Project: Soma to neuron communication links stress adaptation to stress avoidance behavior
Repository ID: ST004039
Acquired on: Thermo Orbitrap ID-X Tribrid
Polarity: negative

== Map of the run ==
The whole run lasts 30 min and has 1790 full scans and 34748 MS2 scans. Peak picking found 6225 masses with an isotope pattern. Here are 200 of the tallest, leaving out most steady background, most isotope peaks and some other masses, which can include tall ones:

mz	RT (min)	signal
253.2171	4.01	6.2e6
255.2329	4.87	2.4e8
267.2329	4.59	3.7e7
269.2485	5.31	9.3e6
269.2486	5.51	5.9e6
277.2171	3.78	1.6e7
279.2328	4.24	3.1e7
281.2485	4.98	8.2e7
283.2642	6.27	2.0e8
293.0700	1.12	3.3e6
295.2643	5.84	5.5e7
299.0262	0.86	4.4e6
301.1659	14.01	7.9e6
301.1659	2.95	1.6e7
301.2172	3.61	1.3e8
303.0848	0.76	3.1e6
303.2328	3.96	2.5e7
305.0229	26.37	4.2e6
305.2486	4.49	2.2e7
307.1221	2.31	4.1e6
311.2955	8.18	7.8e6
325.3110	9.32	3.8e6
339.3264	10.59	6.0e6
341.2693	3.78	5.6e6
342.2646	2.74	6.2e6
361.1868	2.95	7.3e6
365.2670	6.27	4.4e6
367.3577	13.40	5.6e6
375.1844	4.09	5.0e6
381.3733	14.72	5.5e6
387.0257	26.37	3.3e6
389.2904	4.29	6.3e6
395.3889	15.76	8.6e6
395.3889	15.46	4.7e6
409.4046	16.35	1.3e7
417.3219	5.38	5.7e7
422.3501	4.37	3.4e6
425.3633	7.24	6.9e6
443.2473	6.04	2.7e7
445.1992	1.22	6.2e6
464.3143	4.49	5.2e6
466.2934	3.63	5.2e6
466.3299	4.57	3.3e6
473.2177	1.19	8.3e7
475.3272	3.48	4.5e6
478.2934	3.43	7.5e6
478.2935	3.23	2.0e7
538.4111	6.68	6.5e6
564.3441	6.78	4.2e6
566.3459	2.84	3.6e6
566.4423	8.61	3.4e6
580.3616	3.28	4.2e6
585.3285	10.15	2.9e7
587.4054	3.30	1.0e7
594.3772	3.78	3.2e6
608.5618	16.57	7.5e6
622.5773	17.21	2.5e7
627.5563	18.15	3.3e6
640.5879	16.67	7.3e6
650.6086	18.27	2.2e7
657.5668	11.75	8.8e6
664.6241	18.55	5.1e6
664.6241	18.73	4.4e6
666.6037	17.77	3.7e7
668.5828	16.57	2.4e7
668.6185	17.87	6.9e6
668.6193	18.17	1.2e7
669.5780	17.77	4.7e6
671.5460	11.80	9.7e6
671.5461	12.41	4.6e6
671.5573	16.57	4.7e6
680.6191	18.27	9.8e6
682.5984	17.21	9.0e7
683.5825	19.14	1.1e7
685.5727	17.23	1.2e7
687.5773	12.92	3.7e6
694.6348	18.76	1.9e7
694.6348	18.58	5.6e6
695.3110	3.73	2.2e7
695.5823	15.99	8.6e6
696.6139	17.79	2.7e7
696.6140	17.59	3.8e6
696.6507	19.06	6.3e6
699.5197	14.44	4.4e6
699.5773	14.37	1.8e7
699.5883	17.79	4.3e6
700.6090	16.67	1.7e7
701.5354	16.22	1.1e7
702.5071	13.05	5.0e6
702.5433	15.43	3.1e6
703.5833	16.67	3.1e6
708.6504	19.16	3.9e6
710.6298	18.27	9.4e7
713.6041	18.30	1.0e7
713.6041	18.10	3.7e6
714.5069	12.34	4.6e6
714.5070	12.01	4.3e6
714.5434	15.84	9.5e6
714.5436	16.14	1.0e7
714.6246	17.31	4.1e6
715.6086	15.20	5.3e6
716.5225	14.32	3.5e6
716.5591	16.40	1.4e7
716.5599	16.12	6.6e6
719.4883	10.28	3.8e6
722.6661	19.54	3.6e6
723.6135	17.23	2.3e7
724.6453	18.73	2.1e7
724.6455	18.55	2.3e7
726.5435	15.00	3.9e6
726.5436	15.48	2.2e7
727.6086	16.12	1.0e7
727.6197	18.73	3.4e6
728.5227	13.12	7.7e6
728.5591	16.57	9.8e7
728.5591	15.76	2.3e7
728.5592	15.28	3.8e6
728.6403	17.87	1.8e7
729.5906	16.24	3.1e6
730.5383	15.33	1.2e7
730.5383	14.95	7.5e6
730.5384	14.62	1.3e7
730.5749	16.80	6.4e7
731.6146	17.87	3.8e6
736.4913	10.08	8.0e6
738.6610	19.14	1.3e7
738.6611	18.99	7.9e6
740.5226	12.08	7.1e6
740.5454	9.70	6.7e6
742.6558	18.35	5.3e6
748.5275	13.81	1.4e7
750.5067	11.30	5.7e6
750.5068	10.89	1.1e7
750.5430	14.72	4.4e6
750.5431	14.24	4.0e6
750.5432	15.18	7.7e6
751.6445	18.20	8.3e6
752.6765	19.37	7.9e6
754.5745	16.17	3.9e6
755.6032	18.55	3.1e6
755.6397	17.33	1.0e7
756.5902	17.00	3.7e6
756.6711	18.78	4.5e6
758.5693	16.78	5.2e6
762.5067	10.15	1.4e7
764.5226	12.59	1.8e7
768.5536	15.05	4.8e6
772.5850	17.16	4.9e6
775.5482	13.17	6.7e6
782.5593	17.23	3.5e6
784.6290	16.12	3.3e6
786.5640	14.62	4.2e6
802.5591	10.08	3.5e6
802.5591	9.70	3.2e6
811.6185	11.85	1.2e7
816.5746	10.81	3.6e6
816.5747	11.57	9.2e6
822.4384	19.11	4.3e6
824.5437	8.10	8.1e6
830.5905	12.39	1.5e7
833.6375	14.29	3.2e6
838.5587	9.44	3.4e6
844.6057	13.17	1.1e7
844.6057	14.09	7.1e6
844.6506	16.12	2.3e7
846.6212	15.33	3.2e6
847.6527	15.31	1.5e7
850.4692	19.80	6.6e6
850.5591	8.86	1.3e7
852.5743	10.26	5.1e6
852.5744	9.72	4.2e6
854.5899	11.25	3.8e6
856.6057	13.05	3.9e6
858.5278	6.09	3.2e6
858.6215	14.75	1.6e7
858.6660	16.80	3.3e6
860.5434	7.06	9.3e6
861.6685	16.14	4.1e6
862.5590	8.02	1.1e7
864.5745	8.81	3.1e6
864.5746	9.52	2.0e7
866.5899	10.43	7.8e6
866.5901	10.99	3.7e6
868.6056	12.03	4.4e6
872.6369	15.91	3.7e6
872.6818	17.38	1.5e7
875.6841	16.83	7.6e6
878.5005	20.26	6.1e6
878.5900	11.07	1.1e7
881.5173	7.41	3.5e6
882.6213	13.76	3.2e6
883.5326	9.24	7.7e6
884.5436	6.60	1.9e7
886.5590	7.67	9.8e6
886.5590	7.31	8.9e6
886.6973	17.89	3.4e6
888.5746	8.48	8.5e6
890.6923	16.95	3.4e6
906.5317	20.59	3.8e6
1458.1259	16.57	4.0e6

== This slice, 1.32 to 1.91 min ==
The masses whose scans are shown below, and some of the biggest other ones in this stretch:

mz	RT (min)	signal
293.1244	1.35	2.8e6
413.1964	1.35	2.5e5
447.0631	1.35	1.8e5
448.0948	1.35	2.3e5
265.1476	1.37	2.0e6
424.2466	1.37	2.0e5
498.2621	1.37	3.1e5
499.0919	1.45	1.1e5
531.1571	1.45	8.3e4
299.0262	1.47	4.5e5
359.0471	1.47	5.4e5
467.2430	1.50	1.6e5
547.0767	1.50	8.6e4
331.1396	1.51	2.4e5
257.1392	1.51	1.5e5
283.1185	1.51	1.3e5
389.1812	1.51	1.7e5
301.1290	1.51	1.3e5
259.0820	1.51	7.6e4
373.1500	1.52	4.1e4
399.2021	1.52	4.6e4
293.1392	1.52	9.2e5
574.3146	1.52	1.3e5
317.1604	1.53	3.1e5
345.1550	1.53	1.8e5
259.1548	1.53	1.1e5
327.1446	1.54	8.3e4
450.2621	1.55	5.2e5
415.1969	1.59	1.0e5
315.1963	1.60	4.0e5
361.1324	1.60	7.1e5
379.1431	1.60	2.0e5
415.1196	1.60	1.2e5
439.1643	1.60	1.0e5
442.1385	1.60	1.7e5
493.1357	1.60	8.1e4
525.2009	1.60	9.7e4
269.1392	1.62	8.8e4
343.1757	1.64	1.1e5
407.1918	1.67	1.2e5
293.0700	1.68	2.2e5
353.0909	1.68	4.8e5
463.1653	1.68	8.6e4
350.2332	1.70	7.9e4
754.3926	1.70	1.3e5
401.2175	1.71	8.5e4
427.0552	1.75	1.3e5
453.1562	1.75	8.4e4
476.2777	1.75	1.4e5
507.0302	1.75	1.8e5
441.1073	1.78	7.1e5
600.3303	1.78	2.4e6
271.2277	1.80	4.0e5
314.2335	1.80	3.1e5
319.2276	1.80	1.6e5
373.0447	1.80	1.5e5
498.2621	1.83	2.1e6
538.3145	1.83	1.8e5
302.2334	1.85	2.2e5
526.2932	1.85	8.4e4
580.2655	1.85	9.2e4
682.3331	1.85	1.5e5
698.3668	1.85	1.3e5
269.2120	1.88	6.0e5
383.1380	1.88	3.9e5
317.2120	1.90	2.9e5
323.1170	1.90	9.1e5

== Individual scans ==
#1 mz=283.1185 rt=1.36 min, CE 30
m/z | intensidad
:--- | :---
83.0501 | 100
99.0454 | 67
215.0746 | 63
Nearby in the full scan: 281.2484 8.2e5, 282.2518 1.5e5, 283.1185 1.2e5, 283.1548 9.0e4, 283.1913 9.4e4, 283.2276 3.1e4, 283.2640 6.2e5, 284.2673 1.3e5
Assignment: Composition C14H19O6-; not identified further.
Assigned peaks:
83.0501 C5H7O-
99.0454 C5H7O2-

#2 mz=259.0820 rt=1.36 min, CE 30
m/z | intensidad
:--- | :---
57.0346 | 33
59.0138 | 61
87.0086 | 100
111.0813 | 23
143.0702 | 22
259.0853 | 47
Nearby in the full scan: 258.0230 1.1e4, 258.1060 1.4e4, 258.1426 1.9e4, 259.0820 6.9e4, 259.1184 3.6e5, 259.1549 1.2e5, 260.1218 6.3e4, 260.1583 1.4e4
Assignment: Composition C11H15O7-; not identified further.
Assigned peaks:
57.0346 C3H5O-
59.0138 C2H3O2-
87.0086 C3H3O3-
111.0813 C7H11O-
259.0853 C11H15O7- precursor

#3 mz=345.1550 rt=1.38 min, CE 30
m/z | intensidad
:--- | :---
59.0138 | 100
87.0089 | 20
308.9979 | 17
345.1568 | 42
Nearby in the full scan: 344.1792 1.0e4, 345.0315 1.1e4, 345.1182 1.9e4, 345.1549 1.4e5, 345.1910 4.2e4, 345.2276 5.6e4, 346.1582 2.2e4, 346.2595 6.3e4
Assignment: Composition C16H25O8-; not identified further.
Assigned peaks:
59.0138 C2H3O2-
87.0089 C3H3O3-
345.1568 C16H25O8- precursor

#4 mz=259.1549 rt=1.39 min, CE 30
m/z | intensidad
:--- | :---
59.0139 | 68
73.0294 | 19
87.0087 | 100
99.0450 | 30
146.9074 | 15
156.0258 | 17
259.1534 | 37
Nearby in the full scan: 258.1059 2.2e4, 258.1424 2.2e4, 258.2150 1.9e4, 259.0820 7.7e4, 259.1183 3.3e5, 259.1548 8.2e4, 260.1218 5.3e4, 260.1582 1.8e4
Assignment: Composition C13H23O5-; not identified further.
Assigned peaks:
59.0139 C2H3O2-
73.0294 C3H5O2-
87.0087 C3H3O3-
99.0450 C5H7O2-
259.1534 C13H23O5- precursor

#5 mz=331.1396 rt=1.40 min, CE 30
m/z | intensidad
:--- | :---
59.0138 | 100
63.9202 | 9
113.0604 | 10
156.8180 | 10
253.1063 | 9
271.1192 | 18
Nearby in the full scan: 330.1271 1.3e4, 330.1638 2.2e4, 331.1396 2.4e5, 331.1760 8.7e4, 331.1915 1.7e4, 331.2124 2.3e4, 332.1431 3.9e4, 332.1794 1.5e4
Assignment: Composition C15H23O8-; not identified further.
Assigned peaks:
59.0138 C2H3O2-
113.0604 C6H9O2-
271.1192 C13H19O6- (C2H4O2 lost)

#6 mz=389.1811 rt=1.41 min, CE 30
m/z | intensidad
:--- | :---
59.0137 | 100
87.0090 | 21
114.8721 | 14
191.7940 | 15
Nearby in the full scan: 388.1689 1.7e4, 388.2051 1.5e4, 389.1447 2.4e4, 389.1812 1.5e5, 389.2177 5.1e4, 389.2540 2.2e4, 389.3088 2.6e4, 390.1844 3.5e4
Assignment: Composition C18H29O9-; not identified further.
Assigned peaks:
59.0137 C2H3O2-
87.0090 C3H3O3-

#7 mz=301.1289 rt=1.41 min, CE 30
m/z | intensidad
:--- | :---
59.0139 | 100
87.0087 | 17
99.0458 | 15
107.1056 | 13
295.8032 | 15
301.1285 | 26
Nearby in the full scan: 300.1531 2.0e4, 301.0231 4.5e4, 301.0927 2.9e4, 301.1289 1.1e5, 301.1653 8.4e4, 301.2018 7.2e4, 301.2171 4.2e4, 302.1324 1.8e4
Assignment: Tentative composition C14H21O7-. The spectrum may be mixed.
Assigned peaks:
59.0139 C2H3O2-
87.0087 C3H3O3-
99.0458 C5H7O2-
301.1285 C14H21O7- precursor

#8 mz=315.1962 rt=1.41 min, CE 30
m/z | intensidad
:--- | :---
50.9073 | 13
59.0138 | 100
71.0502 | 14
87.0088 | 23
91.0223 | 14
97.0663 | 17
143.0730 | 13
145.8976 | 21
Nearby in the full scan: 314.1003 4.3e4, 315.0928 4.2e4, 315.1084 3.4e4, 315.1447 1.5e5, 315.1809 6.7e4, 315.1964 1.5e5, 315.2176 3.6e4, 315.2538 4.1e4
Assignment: Tentative composition C20H27O3-. The spectrum may be mixed.
Possible structures for C20H28O3 [M-H]- (probability):
0.06 Euniolide, C=C1C(=O)OC2CC(C)=CCCC(C)=CCCC3(C)OC3CC12
0.04 CC1=CCCC2(C)OC2CCC(C)=CC2OC(=O)C(C)=C2CC1
0.90 not listed
Assigned peaks:
59.0138 C2H3O2-
71.0502 C4H7O-
87.0088 C3H3O3-
97.0663 C6H9O-

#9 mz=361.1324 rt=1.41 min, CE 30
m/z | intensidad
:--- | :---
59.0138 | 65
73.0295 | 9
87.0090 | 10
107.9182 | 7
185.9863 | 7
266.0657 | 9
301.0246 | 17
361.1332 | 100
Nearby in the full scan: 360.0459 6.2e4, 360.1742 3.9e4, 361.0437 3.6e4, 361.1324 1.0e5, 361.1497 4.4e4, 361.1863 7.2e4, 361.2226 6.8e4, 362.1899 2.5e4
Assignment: Unassigned. The spectrum may be mixed.

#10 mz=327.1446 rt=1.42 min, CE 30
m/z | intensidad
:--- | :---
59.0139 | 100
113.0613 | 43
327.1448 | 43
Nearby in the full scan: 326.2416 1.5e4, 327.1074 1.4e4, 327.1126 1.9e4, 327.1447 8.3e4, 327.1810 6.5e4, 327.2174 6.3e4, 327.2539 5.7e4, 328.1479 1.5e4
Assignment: Composition C16H23O7-; not identified further. Another ion of the same compound would help confirm this.
Assigned peaks:
59.0139 C2H3O2-
113.0613 C6H9O2-
327.1448 C16H23O7- precursor

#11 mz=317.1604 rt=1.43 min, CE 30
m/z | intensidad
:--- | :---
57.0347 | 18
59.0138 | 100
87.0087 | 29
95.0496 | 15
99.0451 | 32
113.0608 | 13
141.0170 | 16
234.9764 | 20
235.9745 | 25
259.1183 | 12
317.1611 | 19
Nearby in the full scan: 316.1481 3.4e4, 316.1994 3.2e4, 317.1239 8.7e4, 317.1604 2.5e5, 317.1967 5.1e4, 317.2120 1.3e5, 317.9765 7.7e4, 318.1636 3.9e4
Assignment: Tentative composition C15H25O7-. The spectrum may be mixed.
Assigned peaks:
57.0347 C3H5O-
59.0138 C2H3O2-
87.0087 C3H3O3-
95.0496 C6H7O-
99.0451 C5H7O2-
113.0608 C6H9O2-
259.1183 C12H19O6- (C3H6O lost)
317.1611 C15H25O7- precursor

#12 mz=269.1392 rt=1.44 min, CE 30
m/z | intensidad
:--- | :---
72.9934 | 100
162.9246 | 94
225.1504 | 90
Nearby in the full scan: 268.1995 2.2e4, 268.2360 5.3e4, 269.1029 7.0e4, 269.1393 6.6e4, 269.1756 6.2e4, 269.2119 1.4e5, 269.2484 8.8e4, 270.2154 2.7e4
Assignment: Composition C14H21O5-; not identified further.
Assigned peaks:
72.9934 C2HO3-
225.1504 C13H21O3- (CO2 lost)

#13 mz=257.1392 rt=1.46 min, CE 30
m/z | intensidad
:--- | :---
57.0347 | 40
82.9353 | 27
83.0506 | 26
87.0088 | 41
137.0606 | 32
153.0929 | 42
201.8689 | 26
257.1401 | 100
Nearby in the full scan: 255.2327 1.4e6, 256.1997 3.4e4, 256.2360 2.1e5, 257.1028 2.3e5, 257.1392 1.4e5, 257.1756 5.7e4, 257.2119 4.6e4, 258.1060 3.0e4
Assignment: Composition C13H21O5-; not identified further.
Assigned peaks:
57.0347 C3H5O-
83.0506 C5H7O-
87.0088 C3H3O3-
137.0606 C8H9O2-
153.0929 C9H13O2-
257.1401 C13H21O5- precursor

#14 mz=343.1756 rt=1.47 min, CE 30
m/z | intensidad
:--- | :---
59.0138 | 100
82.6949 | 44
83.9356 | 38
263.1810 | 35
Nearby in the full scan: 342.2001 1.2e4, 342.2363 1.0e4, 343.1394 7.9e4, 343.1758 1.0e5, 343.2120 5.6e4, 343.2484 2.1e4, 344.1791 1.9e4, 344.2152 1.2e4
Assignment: Tentative composition C17H27O7-. Some main peaks are unassigned, so the spectrum may be mixed. The spectrum may be mixed.

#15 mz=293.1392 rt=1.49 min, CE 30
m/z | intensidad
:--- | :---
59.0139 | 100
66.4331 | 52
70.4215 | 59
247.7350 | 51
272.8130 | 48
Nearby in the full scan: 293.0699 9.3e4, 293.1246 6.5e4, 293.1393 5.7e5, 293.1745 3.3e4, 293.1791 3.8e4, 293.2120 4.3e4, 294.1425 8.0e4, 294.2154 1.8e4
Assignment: Tentative composition C16H21O5-. Some main peaks are unassigned, so the spectrum may be mixed.

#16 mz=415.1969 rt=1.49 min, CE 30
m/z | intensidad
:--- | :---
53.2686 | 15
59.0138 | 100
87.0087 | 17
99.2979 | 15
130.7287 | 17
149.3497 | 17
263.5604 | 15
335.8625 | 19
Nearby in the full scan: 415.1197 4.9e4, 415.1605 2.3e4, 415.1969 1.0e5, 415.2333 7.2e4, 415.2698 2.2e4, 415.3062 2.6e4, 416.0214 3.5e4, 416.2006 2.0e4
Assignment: Tentative composition C20H31O9-. The spectrum may be mixed.
Assigned peaks:
59.0138 C2H3O2-
87.0087 C3H3O3-

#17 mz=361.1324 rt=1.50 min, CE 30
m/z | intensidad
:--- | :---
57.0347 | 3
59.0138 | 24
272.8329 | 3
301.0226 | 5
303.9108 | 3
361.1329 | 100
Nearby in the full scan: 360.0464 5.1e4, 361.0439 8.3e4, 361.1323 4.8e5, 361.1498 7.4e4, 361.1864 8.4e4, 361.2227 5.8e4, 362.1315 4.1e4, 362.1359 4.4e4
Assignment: Ranked ion formulas (unconfirmed): C16H25O7S-, score 0.50. The first would be C16H26O7S as [M-H]-. Under C16H25O7S-: peaks explained: 59.0138 C2H3O2-, 57.0347 C3H5O-.

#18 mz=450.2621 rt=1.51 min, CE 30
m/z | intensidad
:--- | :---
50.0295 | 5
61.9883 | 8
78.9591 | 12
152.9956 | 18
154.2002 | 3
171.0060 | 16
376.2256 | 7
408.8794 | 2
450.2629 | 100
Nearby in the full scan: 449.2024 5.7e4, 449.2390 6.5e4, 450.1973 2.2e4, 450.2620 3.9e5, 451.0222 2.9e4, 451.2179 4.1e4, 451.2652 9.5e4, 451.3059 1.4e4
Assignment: Tentative composition C21H41NO7P-.
Assigned peaks:
78.9591 O3P-
152.9956 C3H6O5P-
171.0060 C3H8O6P-
376.2256 C18H35NO5P- (C3H6O2 lost)
450.2629 C21H41NO7P- precursor

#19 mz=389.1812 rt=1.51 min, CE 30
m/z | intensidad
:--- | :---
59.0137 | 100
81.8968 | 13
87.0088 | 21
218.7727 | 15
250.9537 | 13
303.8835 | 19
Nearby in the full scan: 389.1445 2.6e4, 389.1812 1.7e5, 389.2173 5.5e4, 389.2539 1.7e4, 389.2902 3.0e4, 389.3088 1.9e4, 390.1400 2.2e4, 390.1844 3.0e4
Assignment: Tentative composition C18H29O9-.
Assigned peaks:
59.0137 C2H3O2-
87.0088 C3H3O3-

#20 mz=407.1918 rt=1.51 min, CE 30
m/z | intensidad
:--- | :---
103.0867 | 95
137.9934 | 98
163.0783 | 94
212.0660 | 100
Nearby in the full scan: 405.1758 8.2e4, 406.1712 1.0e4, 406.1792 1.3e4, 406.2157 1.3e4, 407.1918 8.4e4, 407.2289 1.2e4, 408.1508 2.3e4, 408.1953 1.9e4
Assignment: Tentative composition C18H31O10-. A better scan would help confirm this. Some main peaks are unassigned, so the spectrum may be mixed.

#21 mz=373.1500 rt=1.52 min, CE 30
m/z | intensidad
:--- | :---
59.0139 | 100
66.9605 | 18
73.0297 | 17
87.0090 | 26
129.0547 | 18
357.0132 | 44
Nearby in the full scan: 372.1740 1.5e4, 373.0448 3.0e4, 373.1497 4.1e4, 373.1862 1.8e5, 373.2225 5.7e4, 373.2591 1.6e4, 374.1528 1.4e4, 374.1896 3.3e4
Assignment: Tentative composition C17H25O9-. A better scan would help confirm this. The spectrum may be mixed.
Assigned peaks:
59.0139 C2H3O2-
73.0297 C3H5O2-
87.0090 C3H3O3-
129.0547 C6H9O3-

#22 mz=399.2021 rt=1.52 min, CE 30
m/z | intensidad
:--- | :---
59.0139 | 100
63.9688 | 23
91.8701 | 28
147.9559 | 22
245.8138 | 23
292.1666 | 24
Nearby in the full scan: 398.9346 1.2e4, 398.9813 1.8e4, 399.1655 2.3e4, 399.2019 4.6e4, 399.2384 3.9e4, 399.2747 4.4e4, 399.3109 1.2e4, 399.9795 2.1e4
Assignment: Tentative composition C20H31O8-. A better scan would help confirm this. The spectrum may be mixed.

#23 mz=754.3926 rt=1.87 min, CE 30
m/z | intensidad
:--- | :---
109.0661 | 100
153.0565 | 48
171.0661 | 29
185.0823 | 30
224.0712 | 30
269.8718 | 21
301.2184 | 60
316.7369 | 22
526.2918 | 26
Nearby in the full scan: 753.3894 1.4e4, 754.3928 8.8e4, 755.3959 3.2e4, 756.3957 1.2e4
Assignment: Unassigned.

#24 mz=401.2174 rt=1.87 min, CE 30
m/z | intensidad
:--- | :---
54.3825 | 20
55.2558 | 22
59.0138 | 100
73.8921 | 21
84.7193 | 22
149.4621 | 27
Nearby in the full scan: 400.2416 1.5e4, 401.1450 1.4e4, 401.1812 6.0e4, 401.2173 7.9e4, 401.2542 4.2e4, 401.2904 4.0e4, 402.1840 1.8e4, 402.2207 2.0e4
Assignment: Composition C20H33O8-; not identified further. A better scan would help confirm this. Some main peaks are unassigned, so the spectrum may be mixed. The spectrum may be mixed.

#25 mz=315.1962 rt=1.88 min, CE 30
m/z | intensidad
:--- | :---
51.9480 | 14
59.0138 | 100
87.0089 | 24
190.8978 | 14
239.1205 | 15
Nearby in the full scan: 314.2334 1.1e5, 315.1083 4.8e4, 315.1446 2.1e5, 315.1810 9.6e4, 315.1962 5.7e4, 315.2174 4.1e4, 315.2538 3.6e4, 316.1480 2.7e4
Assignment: Tentative composition C20H27O3-. The spectrum may be mixed.
Assigned peaks:
59.0138 C2H3O2-
87.0089 C3H3O3-

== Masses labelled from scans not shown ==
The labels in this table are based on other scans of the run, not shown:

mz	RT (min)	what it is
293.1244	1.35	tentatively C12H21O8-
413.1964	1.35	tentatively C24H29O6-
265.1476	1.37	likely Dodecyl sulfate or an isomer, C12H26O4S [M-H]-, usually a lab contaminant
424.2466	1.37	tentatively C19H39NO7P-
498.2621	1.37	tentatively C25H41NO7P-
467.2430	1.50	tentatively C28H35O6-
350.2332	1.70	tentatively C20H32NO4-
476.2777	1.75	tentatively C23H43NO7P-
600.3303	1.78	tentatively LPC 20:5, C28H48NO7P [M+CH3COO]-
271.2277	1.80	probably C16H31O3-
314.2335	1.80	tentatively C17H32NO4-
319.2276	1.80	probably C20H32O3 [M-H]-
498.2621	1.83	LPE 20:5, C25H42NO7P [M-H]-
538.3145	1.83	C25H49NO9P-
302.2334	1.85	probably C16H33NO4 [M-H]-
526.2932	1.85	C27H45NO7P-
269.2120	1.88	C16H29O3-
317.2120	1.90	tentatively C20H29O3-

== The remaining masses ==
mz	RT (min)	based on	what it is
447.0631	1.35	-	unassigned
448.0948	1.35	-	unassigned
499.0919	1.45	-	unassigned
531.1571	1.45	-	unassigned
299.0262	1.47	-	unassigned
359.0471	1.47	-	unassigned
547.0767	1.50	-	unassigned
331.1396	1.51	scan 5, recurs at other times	C15H23O8- (perhaps background, or a peak's tail)
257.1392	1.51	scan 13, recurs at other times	C13H21O5- (perhaps background, or a peak's tail)
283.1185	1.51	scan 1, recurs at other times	C14H19O6- (perhaps background, or a peak's tail)
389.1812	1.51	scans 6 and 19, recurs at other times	C18H29O9- (perhaps background, or a peak's tail)
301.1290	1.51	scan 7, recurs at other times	tentatively C14H21O7- (the spectrum may be mixed) (perhaps background, or a peak's tail)
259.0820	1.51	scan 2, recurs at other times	C11H15O7- (perhaps background, or a peak's tail)
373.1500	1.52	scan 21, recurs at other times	tentatively C17H25O9- (the spectrum may be mixed) (perhaps background, or a peak's tail)
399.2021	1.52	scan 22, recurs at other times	tentatively C20H31O8- (the spectrum may be mixed) (perhaps background, or a peak's tail)
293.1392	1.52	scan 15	tentatively C16H21O5- (the spectrum may be mixed)
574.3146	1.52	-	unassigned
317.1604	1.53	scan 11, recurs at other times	tentatively C15H25O7- (the spectrum may be mixed) (perhaps background, or a peak's tail)
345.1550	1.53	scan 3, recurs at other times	C16H25O8- (perhaps background, or a peak's tail)
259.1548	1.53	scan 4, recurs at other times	C13H23O5- (perhaps background, or a peak's tail)
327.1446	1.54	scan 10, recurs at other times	probably C16H23O7- (perhaps background, or a peak's tail)
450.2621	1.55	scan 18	tentatively C21H41NO7P-
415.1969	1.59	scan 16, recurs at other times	tentatively C20H31O9- (the spectrum may be mixed) (perhaps background, or a peak's tail)
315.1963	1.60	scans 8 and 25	tentatively C20H27O3- (the spectrum may be mixed)
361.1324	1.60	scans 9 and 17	unassigned
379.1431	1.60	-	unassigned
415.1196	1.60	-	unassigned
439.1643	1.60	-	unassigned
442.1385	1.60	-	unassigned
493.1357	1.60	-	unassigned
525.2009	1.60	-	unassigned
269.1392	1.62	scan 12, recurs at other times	C14H21O5- (perhaps background, or a peak's tail)
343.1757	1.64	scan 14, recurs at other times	tentatively C17H27O7- (the spectrum may be mixed) (perhaps background, or a peak's tail)
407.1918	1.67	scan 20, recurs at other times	tentatively C18H31O10- (the spectrum may be mixed) (perhaps background, or a peak's tail)
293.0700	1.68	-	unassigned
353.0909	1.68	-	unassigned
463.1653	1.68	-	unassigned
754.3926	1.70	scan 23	unassigned
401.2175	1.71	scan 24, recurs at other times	probably C20H33O8- (the spectrum may be mixed) (perhaps background, or a peak's tail)
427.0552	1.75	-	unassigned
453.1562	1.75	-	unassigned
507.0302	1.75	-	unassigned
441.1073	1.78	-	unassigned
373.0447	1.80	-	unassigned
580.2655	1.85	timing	probably [M-H+CH3COONa]- of the molecule that gives 498.2621 (LPE 20:5)
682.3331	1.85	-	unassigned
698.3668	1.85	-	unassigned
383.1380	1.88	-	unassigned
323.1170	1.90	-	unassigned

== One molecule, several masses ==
- At 1.83 min, 2 masses probably come from one molecule, LPE 20:5 (C25H42NO7P): 498.2621 [M-H]- and 580.2655 [M-H+CH3COONa]-.